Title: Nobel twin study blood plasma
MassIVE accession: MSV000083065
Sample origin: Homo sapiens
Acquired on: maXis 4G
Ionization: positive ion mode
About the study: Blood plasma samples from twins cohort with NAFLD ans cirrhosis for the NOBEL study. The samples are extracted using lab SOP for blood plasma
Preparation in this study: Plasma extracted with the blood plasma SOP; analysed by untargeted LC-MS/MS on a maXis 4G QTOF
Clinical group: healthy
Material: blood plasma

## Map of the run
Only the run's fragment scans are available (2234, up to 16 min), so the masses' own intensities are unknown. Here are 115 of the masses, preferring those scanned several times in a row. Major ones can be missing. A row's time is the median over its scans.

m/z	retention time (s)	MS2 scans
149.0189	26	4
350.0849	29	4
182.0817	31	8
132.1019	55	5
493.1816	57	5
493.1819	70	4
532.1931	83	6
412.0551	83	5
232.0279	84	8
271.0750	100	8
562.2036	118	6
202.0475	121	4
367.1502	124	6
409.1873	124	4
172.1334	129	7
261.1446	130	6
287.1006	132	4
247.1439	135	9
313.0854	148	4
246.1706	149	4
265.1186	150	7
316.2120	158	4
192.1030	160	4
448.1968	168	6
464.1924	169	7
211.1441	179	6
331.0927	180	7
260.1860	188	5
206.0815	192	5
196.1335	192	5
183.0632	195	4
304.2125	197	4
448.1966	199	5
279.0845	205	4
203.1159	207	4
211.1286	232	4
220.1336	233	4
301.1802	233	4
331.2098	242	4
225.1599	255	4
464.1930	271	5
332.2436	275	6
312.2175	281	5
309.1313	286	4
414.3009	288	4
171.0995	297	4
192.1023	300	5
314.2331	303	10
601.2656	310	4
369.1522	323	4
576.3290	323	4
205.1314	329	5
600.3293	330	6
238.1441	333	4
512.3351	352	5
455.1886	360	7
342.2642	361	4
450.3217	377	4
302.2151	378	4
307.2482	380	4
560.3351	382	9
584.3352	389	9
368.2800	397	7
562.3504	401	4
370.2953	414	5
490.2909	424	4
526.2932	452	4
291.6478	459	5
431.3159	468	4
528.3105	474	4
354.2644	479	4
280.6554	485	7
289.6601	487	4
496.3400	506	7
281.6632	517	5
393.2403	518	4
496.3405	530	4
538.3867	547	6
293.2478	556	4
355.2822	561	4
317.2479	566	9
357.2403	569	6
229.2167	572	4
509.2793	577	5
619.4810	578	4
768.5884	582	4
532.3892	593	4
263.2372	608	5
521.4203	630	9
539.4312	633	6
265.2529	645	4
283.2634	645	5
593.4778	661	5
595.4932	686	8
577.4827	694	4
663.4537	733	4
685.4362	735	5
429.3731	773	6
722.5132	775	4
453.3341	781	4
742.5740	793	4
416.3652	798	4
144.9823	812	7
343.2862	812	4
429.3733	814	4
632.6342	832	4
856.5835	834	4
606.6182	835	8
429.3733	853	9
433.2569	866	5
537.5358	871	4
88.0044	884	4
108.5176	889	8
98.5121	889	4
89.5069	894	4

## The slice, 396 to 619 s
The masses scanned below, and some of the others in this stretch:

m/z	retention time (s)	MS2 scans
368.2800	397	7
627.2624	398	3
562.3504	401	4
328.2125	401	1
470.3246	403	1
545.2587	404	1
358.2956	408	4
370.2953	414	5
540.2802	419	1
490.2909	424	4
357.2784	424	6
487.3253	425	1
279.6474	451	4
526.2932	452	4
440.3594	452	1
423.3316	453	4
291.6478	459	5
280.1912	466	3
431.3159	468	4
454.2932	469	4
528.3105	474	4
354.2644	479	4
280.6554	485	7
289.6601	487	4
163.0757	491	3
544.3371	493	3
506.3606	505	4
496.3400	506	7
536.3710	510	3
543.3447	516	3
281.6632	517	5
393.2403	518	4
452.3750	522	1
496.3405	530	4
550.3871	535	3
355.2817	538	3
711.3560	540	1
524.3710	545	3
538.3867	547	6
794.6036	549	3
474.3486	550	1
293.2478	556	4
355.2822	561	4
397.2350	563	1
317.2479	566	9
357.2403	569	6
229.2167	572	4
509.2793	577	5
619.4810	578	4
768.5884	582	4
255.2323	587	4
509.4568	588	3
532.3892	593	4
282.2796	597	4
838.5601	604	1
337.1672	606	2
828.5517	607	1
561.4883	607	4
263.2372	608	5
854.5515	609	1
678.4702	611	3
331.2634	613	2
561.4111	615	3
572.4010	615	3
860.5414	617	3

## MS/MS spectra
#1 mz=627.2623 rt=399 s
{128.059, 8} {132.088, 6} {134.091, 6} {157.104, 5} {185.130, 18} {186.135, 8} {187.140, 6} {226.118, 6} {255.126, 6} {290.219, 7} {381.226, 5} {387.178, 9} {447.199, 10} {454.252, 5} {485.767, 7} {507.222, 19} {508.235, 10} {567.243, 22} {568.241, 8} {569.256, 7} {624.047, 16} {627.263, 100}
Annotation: Best ion formula, uncertain: C28H44NaO14+.

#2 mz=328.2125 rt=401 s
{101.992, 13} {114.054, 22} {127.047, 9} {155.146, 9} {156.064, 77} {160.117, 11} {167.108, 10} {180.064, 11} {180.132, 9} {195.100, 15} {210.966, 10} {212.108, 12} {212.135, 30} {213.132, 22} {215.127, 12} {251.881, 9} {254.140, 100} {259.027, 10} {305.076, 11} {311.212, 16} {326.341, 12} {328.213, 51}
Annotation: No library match. No formula scored well.

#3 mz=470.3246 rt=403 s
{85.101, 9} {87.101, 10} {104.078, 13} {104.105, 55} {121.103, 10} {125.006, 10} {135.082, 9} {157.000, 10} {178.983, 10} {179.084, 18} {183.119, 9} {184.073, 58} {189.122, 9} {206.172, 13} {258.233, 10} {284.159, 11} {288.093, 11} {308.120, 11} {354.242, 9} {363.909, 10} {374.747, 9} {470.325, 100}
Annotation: Best ion formula, uncertain: C22H49NO7P+.

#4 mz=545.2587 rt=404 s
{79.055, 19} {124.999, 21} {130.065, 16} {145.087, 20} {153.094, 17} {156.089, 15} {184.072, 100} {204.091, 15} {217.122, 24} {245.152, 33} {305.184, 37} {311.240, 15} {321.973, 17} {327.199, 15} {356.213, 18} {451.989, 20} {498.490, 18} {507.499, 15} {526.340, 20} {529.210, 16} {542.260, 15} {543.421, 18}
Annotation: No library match. No formula scored well. By mass alone: 130.065 C9H8N+, 79.055 C6H7+. Possible markers: 130.065 (indole methylene).

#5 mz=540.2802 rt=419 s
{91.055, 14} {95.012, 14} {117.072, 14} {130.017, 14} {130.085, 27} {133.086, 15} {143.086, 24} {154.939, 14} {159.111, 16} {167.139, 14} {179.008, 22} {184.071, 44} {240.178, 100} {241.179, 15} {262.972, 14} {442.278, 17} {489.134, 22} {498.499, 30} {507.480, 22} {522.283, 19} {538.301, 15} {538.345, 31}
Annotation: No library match. No formula scored well. By mass alone: 143.086 C11H11+, 133.086 C6H13O3+, 91.055 C7H7+.

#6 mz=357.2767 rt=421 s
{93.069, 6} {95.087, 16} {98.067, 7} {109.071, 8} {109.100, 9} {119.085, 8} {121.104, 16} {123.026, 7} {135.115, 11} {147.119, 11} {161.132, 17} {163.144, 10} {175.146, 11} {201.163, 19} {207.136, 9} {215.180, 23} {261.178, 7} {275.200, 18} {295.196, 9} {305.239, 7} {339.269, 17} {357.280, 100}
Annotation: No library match. No formula scored well. By mass alone: 163.144 C7H19N2O2+, 161.132 C12H17+.

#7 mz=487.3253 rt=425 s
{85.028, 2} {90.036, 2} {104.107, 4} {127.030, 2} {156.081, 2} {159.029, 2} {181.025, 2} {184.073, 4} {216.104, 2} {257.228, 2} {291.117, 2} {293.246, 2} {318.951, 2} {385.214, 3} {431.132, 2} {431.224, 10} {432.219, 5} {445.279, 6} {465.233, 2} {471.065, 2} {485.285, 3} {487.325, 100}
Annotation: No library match. No formula scored well. Mass differences fit C3H6 to 445.279. By mass alone: 159.029 C6H7O5+, 156.081 C11H10N+, 104.107 C5H14NO+. Possible markers: 104.107 (choline).

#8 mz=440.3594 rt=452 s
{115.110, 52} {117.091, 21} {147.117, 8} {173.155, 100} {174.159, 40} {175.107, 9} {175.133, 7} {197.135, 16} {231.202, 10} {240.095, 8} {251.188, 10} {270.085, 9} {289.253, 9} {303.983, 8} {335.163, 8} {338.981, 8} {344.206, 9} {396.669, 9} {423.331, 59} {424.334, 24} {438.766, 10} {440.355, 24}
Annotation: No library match. No formula scored well. By mass alone: 147.117 C11H15+, 117.091 C6H13O2+.

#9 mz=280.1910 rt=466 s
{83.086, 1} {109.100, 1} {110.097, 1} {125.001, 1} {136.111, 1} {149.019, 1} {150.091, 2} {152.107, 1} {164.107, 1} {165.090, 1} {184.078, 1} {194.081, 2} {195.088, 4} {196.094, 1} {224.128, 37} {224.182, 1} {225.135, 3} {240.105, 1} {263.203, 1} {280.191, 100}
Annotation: Ion C16H26NO3+, likely [M+H]+ of C16H25NO3; structure open. Estimated probability 0.96.
Annotated peaks: 280.191: precursor | 224.128: C12H18NO3+ | 194.081: C10H12NO3+ | 150.091: C9H12NO+

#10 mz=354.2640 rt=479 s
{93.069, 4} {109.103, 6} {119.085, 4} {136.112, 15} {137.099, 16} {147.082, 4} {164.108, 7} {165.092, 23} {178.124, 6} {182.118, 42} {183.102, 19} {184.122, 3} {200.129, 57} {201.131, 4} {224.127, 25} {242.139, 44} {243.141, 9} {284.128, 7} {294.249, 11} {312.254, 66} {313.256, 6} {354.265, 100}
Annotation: The ion is C20H36NO4+. Estimated probability 1.00.
Annotated peaks: 354.265: precursor | 312.254: C18H34NO3+ | 242.139: C12H20NO4+ | 200.129: C10H18NO3+ | 183.102: C10H15O3+ | 182.118: C10H16NO2+ | 178.124: C11H16NO+ | 147.082: C10H11O+ | 136.112: C9H14N+ | 119.085: C9H11+

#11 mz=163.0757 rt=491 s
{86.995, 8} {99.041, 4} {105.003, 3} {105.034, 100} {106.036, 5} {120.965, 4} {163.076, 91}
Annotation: Ion C10H11O2+, likely [M+H]+ of C10H10O2; structure open. Estimated probability 0.94.
Ranked candidates for C10H10O2 [M+H]+: Allyl benzoate, C=CCOC(=O)c1ccccc1 28% | Benzoylacetone, CC(=O)CC(=O)c1ccccc1 7% | 1-(7-methoxycyclohepta-1,3,4,6-tetraen-1-yl)ethanone, COC1=CC=C=CC=C1C(C)=O 4% | something else 61%
Annotated peaks: 163.076: precursor | 105.034: C7H5O+

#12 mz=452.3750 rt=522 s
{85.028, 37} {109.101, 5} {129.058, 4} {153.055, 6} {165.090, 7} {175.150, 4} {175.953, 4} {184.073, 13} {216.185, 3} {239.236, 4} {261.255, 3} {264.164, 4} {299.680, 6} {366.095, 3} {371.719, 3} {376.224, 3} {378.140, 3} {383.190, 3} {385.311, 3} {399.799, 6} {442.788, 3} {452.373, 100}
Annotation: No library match. No formula scored well. By mass alone: 153.055 C8H9O3+, 109.101 C8H13+, 85.028 C4H5O2+.

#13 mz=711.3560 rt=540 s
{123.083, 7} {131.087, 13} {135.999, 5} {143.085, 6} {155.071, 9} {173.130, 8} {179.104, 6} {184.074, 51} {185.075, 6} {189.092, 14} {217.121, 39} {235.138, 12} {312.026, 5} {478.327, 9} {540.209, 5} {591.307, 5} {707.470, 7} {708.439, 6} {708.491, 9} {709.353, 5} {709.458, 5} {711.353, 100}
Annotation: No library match. No formula scored well. By mass alone: 155.071 C8H11O3+.

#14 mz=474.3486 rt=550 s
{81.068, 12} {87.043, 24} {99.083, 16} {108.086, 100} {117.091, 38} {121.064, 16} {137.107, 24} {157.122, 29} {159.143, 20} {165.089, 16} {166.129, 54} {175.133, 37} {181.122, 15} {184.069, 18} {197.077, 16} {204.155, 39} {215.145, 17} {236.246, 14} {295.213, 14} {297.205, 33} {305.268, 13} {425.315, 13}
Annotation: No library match. No formula scored well. By mass alone: 117.091 C6H13O2+.

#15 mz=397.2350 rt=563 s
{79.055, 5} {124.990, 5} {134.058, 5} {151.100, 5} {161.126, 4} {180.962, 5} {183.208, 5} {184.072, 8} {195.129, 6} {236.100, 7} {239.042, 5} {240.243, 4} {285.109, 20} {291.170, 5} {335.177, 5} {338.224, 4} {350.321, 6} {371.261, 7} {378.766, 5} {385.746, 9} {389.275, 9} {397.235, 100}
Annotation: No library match. No formula scored well. By mass alone: 79.055 C6H7+.

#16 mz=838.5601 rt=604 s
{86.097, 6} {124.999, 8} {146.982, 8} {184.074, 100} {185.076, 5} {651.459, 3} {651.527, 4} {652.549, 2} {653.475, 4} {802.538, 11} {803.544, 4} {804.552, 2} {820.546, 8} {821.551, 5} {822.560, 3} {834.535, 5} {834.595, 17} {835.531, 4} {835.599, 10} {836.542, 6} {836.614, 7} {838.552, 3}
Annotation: Ion C46H81NO10P+, likely [M+H]+ of C46H80NO10P; structure open. Estimated probability 0.89. Likely class: Glycerophospholipids.
Annotated peaks: 838.552: precursor | 802.538: C46H77NO8P+ | 184.074: C5H15NO4P+ | 124.999: C2H6O4P+ | 86.097: C5H12N+

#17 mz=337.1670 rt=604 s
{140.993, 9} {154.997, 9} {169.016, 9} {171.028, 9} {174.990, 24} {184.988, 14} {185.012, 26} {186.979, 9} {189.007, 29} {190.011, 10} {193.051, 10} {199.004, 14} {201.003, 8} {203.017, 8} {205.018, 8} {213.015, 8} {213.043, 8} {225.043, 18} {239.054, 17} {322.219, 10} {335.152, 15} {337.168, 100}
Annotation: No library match. No formula scored well.

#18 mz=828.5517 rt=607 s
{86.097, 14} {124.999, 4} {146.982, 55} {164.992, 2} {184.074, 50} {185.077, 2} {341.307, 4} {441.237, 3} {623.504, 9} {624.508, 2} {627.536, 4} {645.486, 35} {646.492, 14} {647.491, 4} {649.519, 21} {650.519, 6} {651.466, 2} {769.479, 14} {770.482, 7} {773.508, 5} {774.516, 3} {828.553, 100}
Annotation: Best ion formula, uncertain: C46H80NNaO8P+. Estimated probability 0.53.
Annotated peaks: 828.553: precursor | 773.508: C43H75NaO8P+ | 769.479: C43H71NaO8P+ | 627.536: C41H71O4+ | 623.504: C41H67O4+ | 441.237: C21H39NaO6P+ | 164.992: C2H7NaO5P+ | 146.982: C2H5NaO4P+ | 86.097: C5H12N+

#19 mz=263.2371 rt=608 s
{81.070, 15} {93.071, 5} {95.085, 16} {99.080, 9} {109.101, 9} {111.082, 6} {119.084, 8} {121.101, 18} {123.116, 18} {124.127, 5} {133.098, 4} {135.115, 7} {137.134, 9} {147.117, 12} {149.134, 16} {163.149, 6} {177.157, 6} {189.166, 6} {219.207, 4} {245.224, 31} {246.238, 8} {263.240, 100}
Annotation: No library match. No formula scored well. By mass alone: 147.117 C11H15+, 121.101 C9H13+, 109.101 C8H13+, 99.080 C6H11O+, 81.070 C6H9+.

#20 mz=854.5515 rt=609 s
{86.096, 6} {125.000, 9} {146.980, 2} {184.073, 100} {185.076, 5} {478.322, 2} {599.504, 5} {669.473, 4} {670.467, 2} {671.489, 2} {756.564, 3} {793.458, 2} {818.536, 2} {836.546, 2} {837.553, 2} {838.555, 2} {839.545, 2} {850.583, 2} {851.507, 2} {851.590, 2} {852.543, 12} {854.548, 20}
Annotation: Best ion formula, uncertain: C46H81NO11P+. Estimated probability 0.72.
Annotated peaks: 669.473: C41H65O7+ | 599.504: C39H67O4+ | 184.073: C5H15NO4P+ | 125.000: C2H6O4P+ | 86.096: C5H12N+

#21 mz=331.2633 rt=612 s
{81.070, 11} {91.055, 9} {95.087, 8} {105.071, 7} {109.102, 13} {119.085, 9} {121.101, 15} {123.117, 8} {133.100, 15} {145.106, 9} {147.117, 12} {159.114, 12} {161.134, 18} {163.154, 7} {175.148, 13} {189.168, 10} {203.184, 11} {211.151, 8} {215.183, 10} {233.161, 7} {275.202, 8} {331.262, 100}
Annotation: The ion is C22H35O2+.

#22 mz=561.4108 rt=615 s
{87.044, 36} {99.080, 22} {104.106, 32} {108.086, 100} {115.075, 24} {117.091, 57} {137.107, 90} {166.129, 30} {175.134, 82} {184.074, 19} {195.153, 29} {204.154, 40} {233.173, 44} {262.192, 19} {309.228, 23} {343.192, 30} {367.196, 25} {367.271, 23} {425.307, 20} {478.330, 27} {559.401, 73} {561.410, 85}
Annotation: Best ion formula, uncertain: C32H58NaO6+. This ion alone may not settle the call.

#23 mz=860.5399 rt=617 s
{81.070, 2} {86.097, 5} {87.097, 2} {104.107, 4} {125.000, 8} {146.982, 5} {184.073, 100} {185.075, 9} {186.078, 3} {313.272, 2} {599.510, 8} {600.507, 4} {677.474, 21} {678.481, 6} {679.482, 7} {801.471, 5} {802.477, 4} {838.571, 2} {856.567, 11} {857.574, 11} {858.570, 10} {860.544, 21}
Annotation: Best ion formula, uncertain: C46H80NNaO10P+. This ion alone may not settle the call. Estimated probability 0.76.
Annotated peaks: 860.544: precursor | 679.482: C41H69NaO4P+ | 146.982: C2H5NaO4P+ | 86.097: C5H12N+

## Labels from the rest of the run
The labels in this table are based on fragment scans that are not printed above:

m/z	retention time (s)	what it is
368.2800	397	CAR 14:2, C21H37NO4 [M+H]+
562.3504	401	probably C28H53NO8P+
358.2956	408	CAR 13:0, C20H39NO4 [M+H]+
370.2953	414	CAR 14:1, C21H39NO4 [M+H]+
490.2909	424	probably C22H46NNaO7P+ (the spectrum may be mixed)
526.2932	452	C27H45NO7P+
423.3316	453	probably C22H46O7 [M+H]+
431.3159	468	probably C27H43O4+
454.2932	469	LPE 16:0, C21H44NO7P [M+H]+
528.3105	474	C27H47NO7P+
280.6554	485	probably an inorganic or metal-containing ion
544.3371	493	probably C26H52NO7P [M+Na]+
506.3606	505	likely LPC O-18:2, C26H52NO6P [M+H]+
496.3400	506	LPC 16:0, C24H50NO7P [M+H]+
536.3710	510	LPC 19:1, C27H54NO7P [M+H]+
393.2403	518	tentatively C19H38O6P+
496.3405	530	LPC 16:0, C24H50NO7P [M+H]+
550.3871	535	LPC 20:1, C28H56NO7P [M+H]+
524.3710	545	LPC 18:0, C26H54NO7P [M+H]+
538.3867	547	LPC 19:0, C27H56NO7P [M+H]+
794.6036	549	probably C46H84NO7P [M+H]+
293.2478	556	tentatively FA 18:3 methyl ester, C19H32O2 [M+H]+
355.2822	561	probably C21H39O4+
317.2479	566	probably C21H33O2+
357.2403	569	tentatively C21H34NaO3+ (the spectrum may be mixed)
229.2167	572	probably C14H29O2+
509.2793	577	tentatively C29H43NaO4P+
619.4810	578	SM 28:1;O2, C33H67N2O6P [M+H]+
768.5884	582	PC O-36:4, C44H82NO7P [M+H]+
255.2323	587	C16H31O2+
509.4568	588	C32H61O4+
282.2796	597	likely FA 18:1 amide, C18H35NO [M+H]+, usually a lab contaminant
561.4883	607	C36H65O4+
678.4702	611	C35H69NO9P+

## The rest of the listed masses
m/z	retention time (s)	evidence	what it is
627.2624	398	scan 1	tentatively C28H44NaO14+
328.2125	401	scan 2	no label
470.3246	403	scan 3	tentatively C22H49NO7P+
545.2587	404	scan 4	no label
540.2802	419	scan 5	no label
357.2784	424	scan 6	no label
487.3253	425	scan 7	no label
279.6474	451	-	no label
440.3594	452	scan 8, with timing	probably [M+NH4]+ of the molecule that gives 423.3316 (C22H46O7)
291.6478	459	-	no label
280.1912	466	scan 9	probably C16H25NO3 [M+H]+
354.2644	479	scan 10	C20H36NO4+
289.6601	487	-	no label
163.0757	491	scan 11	probably C10H10O2 [M+H]+
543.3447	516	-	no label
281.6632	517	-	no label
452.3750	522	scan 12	no label
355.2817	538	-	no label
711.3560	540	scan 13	no label
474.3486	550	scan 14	no label
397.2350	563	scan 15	no label
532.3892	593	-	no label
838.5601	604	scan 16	probably C46H80NO10P [M+H]+
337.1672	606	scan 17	no label
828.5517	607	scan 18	tentatively C46H80NNaO8P+
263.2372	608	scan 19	no label
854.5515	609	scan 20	tentatively C46H81NO11P+
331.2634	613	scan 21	probably C22H35O2+
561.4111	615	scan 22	tentatively C32H58NaO6+
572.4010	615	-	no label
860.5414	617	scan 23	tentatively C46H80NNaO10P+

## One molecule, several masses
- At 453 s, 2 masses probably come from one molecule, C22H46O7: 423.3316 [M+H]+ and 440.3594 [M+NH4]+.